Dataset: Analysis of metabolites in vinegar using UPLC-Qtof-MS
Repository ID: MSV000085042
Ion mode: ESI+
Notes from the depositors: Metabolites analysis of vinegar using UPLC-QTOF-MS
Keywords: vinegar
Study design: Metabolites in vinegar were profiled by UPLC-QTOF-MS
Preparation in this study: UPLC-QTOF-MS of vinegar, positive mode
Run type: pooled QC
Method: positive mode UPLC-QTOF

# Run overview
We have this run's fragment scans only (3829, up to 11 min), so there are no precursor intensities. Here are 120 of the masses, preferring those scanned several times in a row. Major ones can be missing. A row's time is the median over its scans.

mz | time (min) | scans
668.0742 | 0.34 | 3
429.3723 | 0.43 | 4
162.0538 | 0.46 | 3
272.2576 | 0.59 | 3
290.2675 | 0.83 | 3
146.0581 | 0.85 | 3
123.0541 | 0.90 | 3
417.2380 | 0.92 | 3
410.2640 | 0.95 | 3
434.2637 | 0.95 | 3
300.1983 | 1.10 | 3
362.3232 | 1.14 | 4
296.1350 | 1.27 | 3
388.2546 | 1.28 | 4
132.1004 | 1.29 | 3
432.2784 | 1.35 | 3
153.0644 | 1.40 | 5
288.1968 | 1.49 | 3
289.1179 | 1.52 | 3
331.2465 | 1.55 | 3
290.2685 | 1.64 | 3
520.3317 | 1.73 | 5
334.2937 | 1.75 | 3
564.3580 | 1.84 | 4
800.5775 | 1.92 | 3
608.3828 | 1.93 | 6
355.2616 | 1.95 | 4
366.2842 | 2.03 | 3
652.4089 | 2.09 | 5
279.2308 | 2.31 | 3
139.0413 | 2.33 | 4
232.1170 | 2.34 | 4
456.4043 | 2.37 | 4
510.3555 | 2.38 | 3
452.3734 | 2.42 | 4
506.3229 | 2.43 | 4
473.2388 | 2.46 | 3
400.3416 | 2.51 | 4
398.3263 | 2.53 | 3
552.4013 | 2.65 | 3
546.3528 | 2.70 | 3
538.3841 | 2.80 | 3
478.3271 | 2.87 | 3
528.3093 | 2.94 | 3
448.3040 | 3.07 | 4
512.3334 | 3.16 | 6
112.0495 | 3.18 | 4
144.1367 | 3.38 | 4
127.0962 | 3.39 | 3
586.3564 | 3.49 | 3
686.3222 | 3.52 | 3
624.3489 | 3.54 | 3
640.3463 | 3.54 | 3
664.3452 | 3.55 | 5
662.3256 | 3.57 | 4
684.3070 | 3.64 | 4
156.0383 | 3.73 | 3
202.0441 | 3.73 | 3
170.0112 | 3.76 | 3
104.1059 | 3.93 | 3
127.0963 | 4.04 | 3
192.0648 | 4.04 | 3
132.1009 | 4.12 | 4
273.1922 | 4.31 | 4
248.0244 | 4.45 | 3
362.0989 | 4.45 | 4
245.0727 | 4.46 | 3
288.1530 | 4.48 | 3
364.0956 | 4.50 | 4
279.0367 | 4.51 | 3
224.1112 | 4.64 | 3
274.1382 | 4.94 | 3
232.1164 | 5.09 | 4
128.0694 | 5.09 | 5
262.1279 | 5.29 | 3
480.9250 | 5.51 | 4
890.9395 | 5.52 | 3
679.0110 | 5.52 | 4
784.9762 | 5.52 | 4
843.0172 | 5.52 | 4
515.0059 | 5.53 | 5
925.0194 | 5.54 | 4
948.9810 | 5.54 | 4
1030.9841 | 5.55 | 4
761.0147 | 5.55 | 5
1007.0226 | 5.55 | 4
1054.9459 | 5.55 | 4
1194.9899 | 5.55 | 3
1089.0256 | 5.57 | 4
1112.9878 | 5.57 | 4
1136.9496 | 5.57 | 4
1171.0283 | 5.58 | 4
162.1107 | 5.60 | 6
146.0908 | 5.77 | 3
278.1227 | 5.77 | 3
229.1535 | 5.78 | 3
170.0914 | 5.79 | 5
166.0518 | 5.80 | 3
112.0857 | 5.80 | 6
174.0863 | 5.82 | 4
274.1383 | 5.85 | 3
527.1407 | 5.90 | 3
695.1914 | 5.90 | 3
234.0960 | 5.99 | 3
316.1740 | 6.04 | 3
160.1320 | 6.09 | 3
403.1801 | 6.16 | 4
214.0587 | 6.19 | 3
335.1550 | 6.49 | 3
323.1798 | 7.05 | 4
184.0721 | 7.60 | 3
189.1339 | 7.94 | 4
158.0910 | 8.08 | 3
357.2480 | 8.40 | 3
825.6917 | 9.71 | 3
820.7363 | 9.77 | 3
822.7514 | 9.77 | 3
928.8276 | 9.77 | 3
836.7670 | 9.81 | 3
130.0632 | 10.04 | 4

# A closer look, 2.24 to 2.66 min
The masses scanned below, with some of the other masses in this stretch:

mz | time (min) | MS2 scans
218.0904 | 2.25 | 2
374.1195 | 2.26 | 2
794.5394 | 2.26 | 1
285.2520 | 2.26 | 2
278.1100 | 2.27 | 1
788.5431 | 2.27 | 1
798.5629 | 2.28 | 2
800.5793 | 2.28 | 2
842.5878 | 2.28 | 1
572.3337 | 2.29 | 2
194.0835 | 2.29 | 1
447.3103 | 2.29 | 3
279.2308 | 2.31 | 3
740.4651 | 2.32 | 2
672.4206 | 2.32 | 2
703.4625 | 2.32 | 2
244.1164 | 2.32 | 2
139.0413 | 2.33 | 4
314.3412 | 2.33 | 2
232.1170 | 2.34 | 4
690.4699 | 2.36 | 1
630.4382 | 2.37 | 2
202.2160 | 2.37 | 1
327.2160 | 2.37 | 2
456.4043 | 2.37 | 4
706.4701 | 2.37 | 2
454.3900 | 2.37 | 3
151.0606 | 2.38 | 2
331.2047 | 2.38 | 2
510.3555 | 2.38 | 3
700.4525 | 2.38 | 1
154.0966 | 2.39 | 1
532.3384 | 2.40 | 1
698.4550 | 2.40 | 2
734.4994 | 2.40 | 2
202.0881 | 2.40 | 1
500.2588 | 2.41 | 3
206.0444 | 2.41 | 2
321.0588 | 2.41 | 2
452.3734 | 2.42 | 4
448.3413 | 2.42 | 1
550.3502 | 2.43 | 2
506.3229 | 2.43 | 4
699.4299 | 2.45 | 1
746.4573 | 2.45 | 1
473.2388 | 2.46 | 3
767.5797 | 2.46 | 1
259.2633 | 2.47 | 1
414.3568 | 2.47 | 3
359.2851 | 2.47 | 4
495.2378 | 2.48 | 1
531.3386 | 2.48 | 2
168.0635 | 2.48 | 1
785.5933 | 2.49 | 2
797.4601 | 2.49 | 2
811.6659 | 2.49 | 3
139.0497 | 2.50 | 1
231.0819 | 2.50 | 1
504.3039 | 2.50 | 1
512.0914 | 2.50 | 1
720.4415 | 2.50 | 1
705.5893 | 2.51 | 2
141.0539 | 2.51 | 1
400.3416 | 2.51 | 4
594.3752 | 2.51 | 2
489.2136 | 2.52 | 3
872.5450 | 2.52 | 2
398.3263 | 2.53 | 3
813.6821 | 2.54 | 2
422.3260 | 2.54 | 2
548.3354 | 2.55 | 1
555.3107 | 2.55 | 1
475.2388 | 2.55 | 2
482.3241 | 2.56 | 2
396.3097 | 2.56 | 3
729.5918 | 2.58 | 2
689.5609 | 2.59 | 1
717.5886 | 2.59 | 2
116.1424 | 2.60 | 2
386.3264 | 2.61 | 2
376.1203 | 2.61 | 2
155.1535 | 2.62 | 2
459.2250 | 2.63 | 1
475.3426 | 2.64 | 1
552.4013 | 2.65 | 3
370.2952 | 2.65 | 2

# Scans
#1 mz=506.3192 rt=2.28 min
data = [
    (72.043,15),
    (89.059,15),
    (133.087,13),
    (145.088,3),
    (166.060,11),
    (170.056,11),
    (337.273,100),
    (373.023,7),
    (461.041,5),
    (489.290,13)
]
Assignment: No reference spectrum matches. Formula candidates: C27H44N3O6+, score 0.54. If C27H44N3O6+: assigned ions: 489.290 C27H41N2O6+, 337.273 C21H37O3+, 170.056 C6H8N3O3+, 166.060 C7H8N3O2+, 72.043 C3H6NO+. Losses from the precursor: NH3 to 489.290.

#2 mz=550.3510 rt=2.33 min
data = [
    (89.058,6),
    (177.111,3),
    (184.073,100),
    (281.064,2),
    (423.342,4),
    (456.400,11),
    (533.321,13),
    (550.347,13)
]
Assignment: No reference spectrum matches. Formula candidates: C27H52NO10+, score 0.12. Losses from the precursor: NH3 to 533.321. Small ions: 89.058 C4H9O2+.

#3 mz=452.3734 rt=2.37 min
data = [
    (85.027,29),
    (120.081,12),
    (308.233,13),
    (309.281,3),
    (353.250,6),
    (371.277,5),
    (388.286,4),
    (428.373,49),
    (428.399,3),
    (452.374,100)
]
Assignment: Ion formula probably C27H50NO4+. This scan alone may not settle the call.
Fragment ions: 85.027 = C4H5O2+; 120.081 = C8H10N+; 309.281 = C20H37O2+; 452.374 = C27H50NO4+ precursor

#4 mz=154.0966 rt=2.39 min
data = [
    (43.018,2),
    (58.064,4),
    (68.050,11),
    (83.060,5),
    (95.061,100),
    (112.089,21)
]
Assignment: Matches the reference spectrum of N-Acetylhistamine. Formula C7H11N3O, ion [M+H]+, structure CC(O)=NCCc1cnc[nH]1.
Fragment ions: 43.018 = C2H3O+; 68.050 = C4H6N+ (C3H6N2O lost); 83.060 = C4H7N2+ (piece *Cc1cnc[nH]1); 95.061 = C5H7N2+ (piece *CCc1cnc[nH]1)

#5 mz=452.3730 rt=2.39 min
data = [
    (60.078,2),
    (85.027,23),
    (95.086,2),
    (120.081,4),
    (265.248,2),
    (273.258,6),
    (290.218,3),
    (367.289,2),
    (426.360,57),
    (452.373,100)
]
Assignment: Ion formula probably C27H50NO4+. This scan alone may not settle the call.
Fragment ions: 85.027 = C4H5O2+; 95.086 = C7H11+; 120.081 = C8H10N+; 273.258 = C20H33+; 426.360 = C25H48NO4+ (C2H2 lost); 452.373 = C27H50NO4+ precursor

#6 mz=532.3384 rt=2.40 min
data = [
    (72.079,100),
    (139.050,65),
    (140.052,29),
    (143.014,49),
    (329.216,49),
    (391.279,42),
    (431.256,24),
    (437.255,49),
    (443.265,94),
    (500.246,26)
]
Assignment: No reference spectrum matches. Formula: undetermined. Small ions: 72.079 C4H10N+.

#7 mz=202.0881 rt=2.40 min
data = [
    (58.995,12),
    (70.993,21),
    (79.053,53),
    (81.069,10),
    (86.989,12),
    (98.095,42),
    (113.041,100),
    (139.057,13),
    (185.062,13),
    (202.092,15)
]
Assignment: Ion formula probably C9H16NO2S+. The call may need more than this one scan.
Fragment ions: 58.995 = C2H3S+; 70.993 = C3H3S+; 79.053 = C6H7+; 81.069 = C6H9+; 86.989 = C3H3OS+; 98.095 = C6H12N+; 113.041 = C6H9S+ (C3H7NO2 lost); 139.057 = C8H11S+ (CH5NO2 lost); 185.062 = C9H13O2S+ (NH3 lost)

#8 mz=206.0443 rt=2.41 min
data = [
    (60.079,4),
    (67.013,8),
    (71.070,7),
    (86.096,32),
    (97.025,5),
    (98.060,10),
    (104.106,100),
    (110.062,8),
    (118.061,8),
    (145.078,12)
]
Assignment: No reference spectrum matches. Formula: undetermined.

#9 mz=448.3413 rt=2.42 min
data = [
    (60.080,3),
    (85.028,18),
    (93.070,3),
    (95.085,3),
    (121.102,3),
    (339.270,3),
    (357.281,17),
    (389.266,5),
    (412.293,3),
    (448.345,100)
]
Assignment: Fragments are those of a acylcarnitine. Mass fits CAR 20:4, C27H45NO4, as [M+H]+. Double-bond position and branching are not determined.
Fragment ions: 60.080 = C3H10N+; 85.028 = C4H5O2+; 93.070 = C7H9+; 95.085 = C7H11+; 121.102 = C9H13+; 339.270 = C24H35O+; 357.281 = C24H37O2+ (C3H9NO2 lost); 389.266 = C24H37O4+ (C3H9N lost); 448.345 = C27H46NO4+ precursor

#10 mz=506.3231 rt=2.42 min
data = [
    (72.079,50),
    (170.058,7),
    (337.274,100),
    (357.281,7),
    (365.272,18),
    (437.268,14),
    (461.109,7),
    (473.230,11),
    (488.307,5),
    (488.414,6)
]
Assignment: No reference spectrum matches. Formula candidates: C25H49NO7P+, score 0.22. Small ions: 72.079 C4H10N+.

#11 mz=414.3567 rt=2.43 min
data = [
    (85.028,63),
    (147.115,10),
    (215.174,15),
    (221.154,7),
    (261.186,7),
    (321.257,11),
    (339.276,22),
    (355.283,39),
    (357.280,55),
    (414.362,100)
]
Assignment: [M+H]+ of CAR 17:0, C24H47NO4 (rule-based lipid annotation).
Fragment ions: 85.028 = C4H5O2+; 147.115 = C11H15+; 221.154 = C14H21O2+; 355.283 = C21H39O4+ (C3H9N lost)

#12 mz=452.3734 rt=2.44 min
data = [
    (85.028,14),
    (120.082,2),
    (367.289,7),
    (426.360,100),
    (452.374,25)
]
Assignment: Ion formula probably C27H50NO4+. This scan alone may not settle the call.
Fragment ions: 85.028 = C4H5O2+; 426.360 = C25H48NO4+ (C2H2 lost); 452.374 = C27H50NO4+ precursor

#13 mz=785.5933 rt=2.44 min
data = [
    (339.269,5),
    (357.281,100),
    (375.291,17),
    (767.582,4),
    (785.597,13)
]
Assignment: The ion is C48H81O8+. Likely class: Steroids and steroid derivatives.
Fragment ions: 339.269 = C24H35O+; 357.281 = C24H37O2+; 375.291 = C24H39O3+; 785.597 = C48H81O8+ precursor
Structure candidates for C24H40O4 [2M+H]+, most likely first: 0.16 Deoxycholic acid, CC(CCC(=O)O)C1CCC2C3CCC4CC(O)CCC4(C)C3CC(O)C12C; 0.07 CC(CCC(=O)O)C1CCC2C3CCC4CC(O)CCC4(C)C3C(O)CC12C; 0.07 ChenoDeoxyCholic acid, CC(CCC(=O)O)C1CCC2C3C(O)CC4CC(O)CCC4(C)C3CCC12C; 0.05 Hyodeoxycholic acid, CC(CCC(=O)O)C1CCC2C3CC(O)C4CC(O)CCC4(C)C3CCC12C; 0.05 Isodeoxycholic acid, CC(CCC(=O)O)C1CCC2C3C(O)CC4CCCCC4(C)C3CC(O)C12C; 0.60 something else

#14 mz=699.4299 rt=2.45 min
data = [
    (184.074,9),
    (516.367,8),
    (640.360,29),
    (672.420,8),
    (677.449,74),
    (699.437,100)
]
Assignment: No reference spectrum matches. Formula: undetermined. Losses from the precursor: HCN to 672.420, C3H9N to 640.360.

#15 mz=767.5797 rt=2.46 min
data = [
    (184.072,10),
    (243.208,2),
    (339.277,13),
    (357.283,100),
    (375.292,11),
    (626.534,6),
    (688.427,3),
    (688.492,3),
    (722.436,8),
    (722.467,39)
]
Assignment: Ion formula probably C48H79O7+. Much of the strong signal is not assigned to this ion.

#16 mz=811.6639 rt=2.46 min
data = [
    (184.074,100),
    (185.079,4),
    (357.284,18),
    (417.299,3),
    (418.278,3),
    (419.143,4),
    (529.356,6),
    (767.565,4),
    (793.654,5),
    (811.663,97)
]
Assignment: Fragments are those of a sphingomyelin. Mass fits SM 42:3;O2, C47H91N2O6P, as [M+H]+.
Fragment ions: 793.654 = C47H90N2O5P+ (H2O lost); 811.663 = C47H92N2O6P+ precursor

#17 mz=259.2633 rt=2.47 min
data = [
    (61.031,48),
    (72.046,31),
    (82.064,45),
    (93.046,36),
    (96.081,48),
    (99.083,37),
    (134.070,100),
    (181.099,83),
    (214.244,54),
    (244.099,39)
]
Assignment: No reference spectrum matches. Formula: undetermined. Losses from the precursor: CH3NO to 214.244.

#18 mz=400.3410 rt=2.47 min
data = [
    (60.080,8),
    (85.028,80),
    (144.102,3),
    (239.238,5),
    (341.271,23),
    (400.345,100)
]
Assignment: The ion is C23H46NO4+. Likely class: Fatty Acyls.
Fragment ions: 60.080 = C3H10N+; 85.028 = C4H5O2+; 239.238 = C16H31O+; 341.271 = C20H37O4+ (C3H9N lost); 400.345 = C23H46NO4+ precursor

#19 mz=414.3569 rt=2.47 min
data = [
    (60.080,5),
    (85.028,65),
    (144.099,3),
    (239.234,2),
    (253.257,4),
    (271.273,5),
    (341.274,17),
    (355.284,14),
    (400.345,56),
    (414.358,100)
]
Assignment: Fragments are those of a acylcarnitine. Mass fits CAR 17:0, C24H47NO4, as [M+H]+.
Fragment ions: 60.080 = C3H10N+; 85.028 = C4H5O2+; 355.284 = C21H39O4+ (C3H9N lost); 414.358 = C24H48NO4+ precursor

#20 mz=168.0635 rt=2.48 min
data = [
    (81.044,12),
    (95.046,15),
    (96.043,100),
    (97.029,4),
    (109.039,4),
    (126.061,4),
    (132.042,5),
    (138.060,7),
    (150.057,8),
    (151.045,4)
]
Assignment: Ion formula probably C8H10NO3+.
Fragment ions: 96.043 = C5H6NO+ (C3H4O2 lost); 97.029 = C5H5O2+ (C3H5NO lost); 132.042 = C8H6NO+ (2 H2O lost)

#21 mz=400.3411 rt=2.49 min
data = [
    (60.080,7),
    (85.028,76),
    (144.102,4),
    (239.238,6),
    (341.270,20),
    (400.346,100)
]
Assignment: C23H45NO4, seen as [M+H]+: CAR 16:0.
Fragment ions: 60.080 = C3H10N+; 85.028 = C4H5O2+; 144.102 = C7H14NO2+; 239.238 = C16H31O+; 341.270 = C20H37O4+ (C3H9N lost)

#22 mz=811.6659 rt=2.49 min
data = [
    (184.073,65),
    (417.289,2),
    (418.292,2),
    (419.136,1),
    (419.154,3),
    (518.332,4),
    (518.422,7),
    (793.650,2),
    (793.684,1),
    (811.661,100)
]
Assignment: SM 42:3;O2, C47H91N2O6P, [M+H]+; sphingomyelin by its class-specific fragments.
Fragment ions: 184.073 = C5H15NO4P+; 811.661 = C47H92N2O6P+ precursor

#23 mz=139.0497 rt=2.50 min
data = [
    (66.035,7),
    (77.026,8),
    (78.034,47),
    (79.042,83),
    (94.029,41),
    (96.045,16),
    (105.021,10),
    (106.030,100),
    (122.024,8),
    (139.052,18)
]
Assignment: Formula C6H6N2O2, ion [M+H]+. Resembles Nicotinamide N-oxide (NC(=O)c1ccc[n+]([O-])c1) but not peak for peak; possibly an isomer.
Fragment ions: 66.035 = C4H4N+ (C2H3NO2 lost); 78.034 = C5H4N+ (CH3NO2 lost); 94.029 = C5H4NO+ (CH3NO lost); 96.045 = C5H6NO+ (HNCO lost); 122.024 = C6H4NO2+ (NH3 lost)

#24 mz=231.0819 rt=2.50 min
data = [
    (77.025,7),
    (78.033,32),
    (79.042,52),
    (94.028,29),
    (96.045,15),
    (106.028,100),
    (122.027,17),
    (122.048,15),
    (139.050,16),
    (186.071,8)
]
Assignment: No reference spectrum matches. Formula: undetermined.

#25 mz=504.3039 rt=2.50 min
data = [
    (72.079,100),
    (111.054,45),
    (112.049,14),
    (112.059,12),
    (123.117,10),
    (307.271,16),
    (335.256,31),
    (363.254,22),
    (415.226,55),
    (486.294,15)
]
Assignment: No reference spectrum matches. Formula candidates: C27H42N3O6+, score 0.45; C25H43N3NaO6+, score 0.08. Losses from the precursor: H2O to 486.294. Small ions: 72.079 C4H10N+.

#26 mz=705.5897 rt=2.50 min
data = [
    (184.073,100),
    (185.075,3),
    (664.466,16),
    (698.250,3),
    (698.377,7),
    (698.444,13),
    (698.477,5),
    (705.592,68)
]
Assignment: Fragments are those of a sphingomyelin. Mass fits SM 34:0;O2, C39H81N2O6P, as [M+H]+.
Fragment ions: 184.073 = C5H15NO4P+; 705.592 = C39H82N2O6P+ precursor

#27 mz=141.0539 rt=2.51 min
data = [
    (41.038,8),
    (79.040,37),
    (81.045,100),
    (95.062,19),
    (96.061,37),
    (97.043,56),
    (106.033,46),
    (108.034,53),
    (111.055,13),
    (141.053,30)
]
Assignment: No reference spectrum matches. Formula: undetermined. Small ions: 81.045 C4H5N2+, 41.038 C3H5+.

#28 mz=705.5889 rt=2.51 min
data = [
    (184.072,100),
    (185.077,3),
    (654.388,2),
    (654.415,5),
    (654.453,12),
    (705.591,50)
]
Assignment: sphingomyelin; SM 34:0;O2; C39H81N2O6P; [M+H]+.
Fragment ions: 184.072 = C5H15NO4P+; 705.591 = C39H82N2O6P+ precursor

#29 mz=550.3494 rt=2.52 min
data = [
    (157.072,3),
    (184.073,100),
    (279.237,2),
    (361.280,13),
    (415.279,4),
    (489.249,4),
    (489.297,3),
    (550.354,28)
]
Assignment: Ion formula probably C27H53NO8P+.
Fragment ions: 184.073 = C5H15NO4P+; 550.354 = C27H53NO8P+ precursor

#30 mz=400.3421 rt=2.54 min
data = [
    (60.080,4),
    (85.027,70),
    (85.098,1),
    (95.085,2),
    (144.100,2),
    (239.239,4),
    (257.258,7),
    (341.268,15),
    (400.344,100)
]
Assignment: The ion is C23H46NO4+.
Fragment ions: 60.080 = C3H10N+; 85.027 = C4H5O2+; 239.239 = C16H31O+; 341.268 = C20H37O4+ (C3H9N lost); 400.344 = C23H46NO4+ precursor

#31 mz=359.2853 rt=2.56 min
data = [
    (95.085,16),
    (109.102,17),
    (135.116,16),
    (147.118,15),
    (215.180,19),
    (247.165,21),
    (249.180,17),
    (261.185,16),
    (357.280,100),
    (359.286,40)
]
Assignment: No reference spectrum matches. Formula: undetermined. Small ions: 109.102 C8H13+.

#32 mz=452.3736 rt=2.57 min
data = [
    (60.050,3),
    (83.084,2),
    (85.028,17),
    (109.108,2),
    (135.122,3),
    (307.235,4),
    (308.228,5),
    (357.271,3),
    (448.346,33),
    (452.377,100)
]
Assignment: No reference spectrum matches. Formula: undetermined. Small ions: 83.084 C6H11+.

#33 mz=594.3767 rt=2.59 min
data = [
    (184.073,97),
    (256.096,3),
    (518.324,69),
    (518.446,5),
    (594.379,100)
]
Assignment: A weak lead: PC 21:1;O, C29H56NO9P, [M+H]+.
Fragment ions: 518.324 = C26H49NO7P+ (C3H8O2 lost); 594.379 = C29H57NO9P+ precursor

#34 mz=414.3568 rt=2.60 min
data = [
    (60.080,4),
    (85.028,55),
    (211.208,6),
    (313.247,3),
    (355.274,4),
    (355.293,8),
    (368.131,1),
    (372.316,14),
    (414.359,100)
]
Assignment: The ion is C24H48NO4+.
Fragment ions: 60.080 = C3H10N+; 85.028 = C4H5O2+; 414.359 = C24H48NO4+ precursor

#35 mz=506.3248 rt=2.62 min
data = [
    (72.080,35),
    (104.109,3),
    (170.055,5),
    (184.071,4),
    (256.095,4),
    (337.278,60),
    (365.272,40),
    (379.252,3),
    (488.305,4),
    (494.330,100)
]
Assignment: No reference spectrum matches. Formula candidates: C32H44NO4+, score 0.24. Small ions: 72.080 C4H10N+.

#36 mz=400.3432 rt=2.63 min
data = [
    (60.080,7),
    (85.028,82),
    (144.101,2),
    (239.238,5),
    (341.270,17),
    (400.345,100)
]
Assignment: The ion is C23H46NO4+.
Fragment ions: 60.080 = C3H10N+; 85.028 = C4H5O2+; 239.238 = C16H31O+; 341.270 = C20H37O4+ (C3H9N lost); 400.345 = C23H46NO4+ precursor

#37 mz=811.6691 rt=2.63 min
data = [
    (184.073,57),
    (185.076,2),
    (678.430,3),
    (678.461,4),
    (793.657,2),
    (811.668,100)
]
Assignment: SM 42:3;O2, C47H91N2O6P, [M+H]+; sphingomyelin by its class-specific fragments.
Fragment ions: 184.073 = C5H15NO4P+; 811.668 = C47H92N2O6P+ precursor

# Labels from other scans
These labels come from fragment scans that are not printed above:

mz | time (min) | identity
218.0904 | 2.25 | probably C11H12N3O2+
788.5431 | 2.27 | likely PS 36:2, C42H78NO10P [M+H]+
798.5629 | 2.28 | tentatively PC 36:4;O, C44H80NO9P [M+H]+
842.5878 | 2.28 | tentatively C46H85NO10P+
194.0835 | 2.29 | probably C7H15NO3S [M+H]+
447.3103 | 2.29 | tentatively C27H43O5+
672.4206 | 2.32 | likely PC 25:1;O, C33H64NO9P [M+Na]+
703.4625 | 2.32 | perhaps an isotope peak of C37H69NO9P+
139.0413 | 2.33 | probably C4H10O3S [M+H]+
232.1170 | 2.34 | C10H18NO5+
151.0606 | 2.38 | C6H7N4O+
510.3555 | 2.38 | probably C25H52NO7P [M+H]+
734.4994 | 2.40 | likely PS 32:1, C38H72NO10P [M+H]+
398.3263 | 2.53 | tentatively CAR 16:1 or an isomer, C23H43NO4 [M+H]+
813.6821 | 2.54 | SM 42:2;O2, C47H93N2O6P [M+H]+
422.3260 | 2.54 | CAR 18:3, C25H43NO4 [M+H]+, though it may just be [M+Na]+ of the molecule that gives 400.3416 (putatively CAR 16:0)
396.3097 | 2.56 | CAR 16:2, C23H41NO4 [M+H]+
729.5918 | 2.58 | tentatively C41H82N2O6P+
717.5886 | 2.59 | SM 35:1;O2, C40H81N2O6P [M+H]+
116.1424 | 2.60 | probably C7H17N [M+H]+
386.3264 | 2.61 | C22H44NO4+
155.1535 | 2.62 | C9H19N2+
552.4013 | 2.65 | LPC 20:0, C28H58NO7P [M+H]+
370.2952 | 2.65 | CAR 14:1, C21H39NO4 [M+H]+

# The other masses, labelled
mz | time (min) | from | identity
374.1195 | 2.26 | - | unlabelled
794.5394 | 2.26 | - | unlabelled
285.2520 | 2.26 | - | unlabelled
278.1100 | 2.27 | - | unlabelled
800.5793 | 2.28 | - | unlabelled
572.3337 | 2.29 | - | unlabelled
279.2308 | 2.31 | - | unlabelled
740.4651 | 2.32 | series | probably a PEG-type polymer or detergent, in a series with steps of C2H4O
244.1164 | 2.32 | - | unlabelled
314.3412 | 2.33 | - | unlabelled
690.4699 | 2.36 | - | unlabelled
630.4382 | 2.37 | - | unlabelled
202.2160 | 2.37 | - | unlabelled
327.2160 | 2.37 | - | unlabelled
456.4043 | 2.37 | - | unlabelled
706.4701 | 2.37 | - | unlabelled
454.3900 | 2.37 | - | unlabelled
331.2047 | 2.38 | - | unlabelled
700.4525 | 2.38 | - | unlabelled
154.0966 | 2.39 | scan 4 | putatively N-Acetylhistamine, C7H11N3O [M+H]+
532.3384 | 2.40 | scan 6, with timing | probably [M+Na]+ of the molecule that gives 510.3555 (C25H52NO7P)
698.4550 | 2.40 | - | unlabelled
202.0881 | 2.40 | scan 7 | tentatively C9H16NO2S+
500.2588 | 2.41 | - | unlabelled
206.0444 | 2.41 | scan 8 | unlabelled
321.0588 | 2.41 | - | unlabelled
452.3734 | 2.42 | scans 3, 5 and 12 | tentatively C27H50NO4+
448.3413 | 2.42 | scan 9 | CAR 20:4, C27H45NO4 [M+H]+
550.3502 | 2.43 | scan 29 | tentatively C27H53NO8P+
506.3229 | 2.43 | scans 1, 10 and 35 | unlabelled
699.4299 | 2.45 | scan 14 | unlabelled
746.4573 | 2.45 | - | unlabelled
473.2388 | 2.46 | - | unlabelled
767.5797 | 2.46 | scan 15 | tentatively C48H79O7+ (the spectrum may be mixed)
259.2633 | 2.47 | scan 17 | unlabelled
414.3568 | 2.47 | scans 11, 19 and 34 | CAR 17:0, C24H47NO4 [M+H]+
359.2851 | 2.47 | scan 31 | unlabelled
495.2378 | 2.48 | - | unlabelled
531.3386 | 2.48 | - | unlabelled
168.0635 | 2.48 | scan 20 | tentatively C8H10NO3+
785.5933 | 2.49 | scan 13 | C48H81O8+
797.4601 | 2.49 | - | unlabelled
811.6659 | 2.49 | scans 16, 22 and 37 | SM 42:3;O2, C47H91N2O6P [M+H]+
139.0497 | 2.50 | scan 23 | tentatively Nicotinamide N-oxide or an isomer, C6H6N2O2 [M+H]+
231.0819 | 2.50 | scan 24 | unlabelled
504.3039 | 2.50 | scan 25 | unlabelled
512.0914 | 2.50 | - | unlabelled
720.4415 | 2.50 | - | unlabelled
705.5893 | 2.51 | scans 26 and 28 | SM 34:0;O2, C39H81N2O6P [M+H]+
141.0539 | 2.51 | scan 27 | unlabelled
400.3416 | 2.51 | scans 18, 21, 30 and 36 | putatively CAR 16:0, C23H45NO4 [M+H]+
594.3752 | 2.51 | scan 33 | tentatively PC 21:1;O, C29H56NO9P [M+H]+
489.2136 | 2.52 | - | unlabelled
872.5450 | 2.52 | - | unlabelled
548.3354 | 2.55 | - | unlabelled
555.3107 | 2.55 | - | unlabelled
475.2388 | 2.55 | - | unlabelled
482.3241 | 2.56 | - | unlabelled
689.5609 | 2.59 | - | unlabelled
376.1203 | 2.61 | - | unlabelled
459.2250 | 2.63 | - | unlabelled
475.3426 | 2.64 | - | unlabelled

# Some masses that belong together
- At 2.38 min, 2 masses probably come from one molecule, C25H52NO7P: 510.3555 [M+H]+ and 532.3384 [M+Na]+.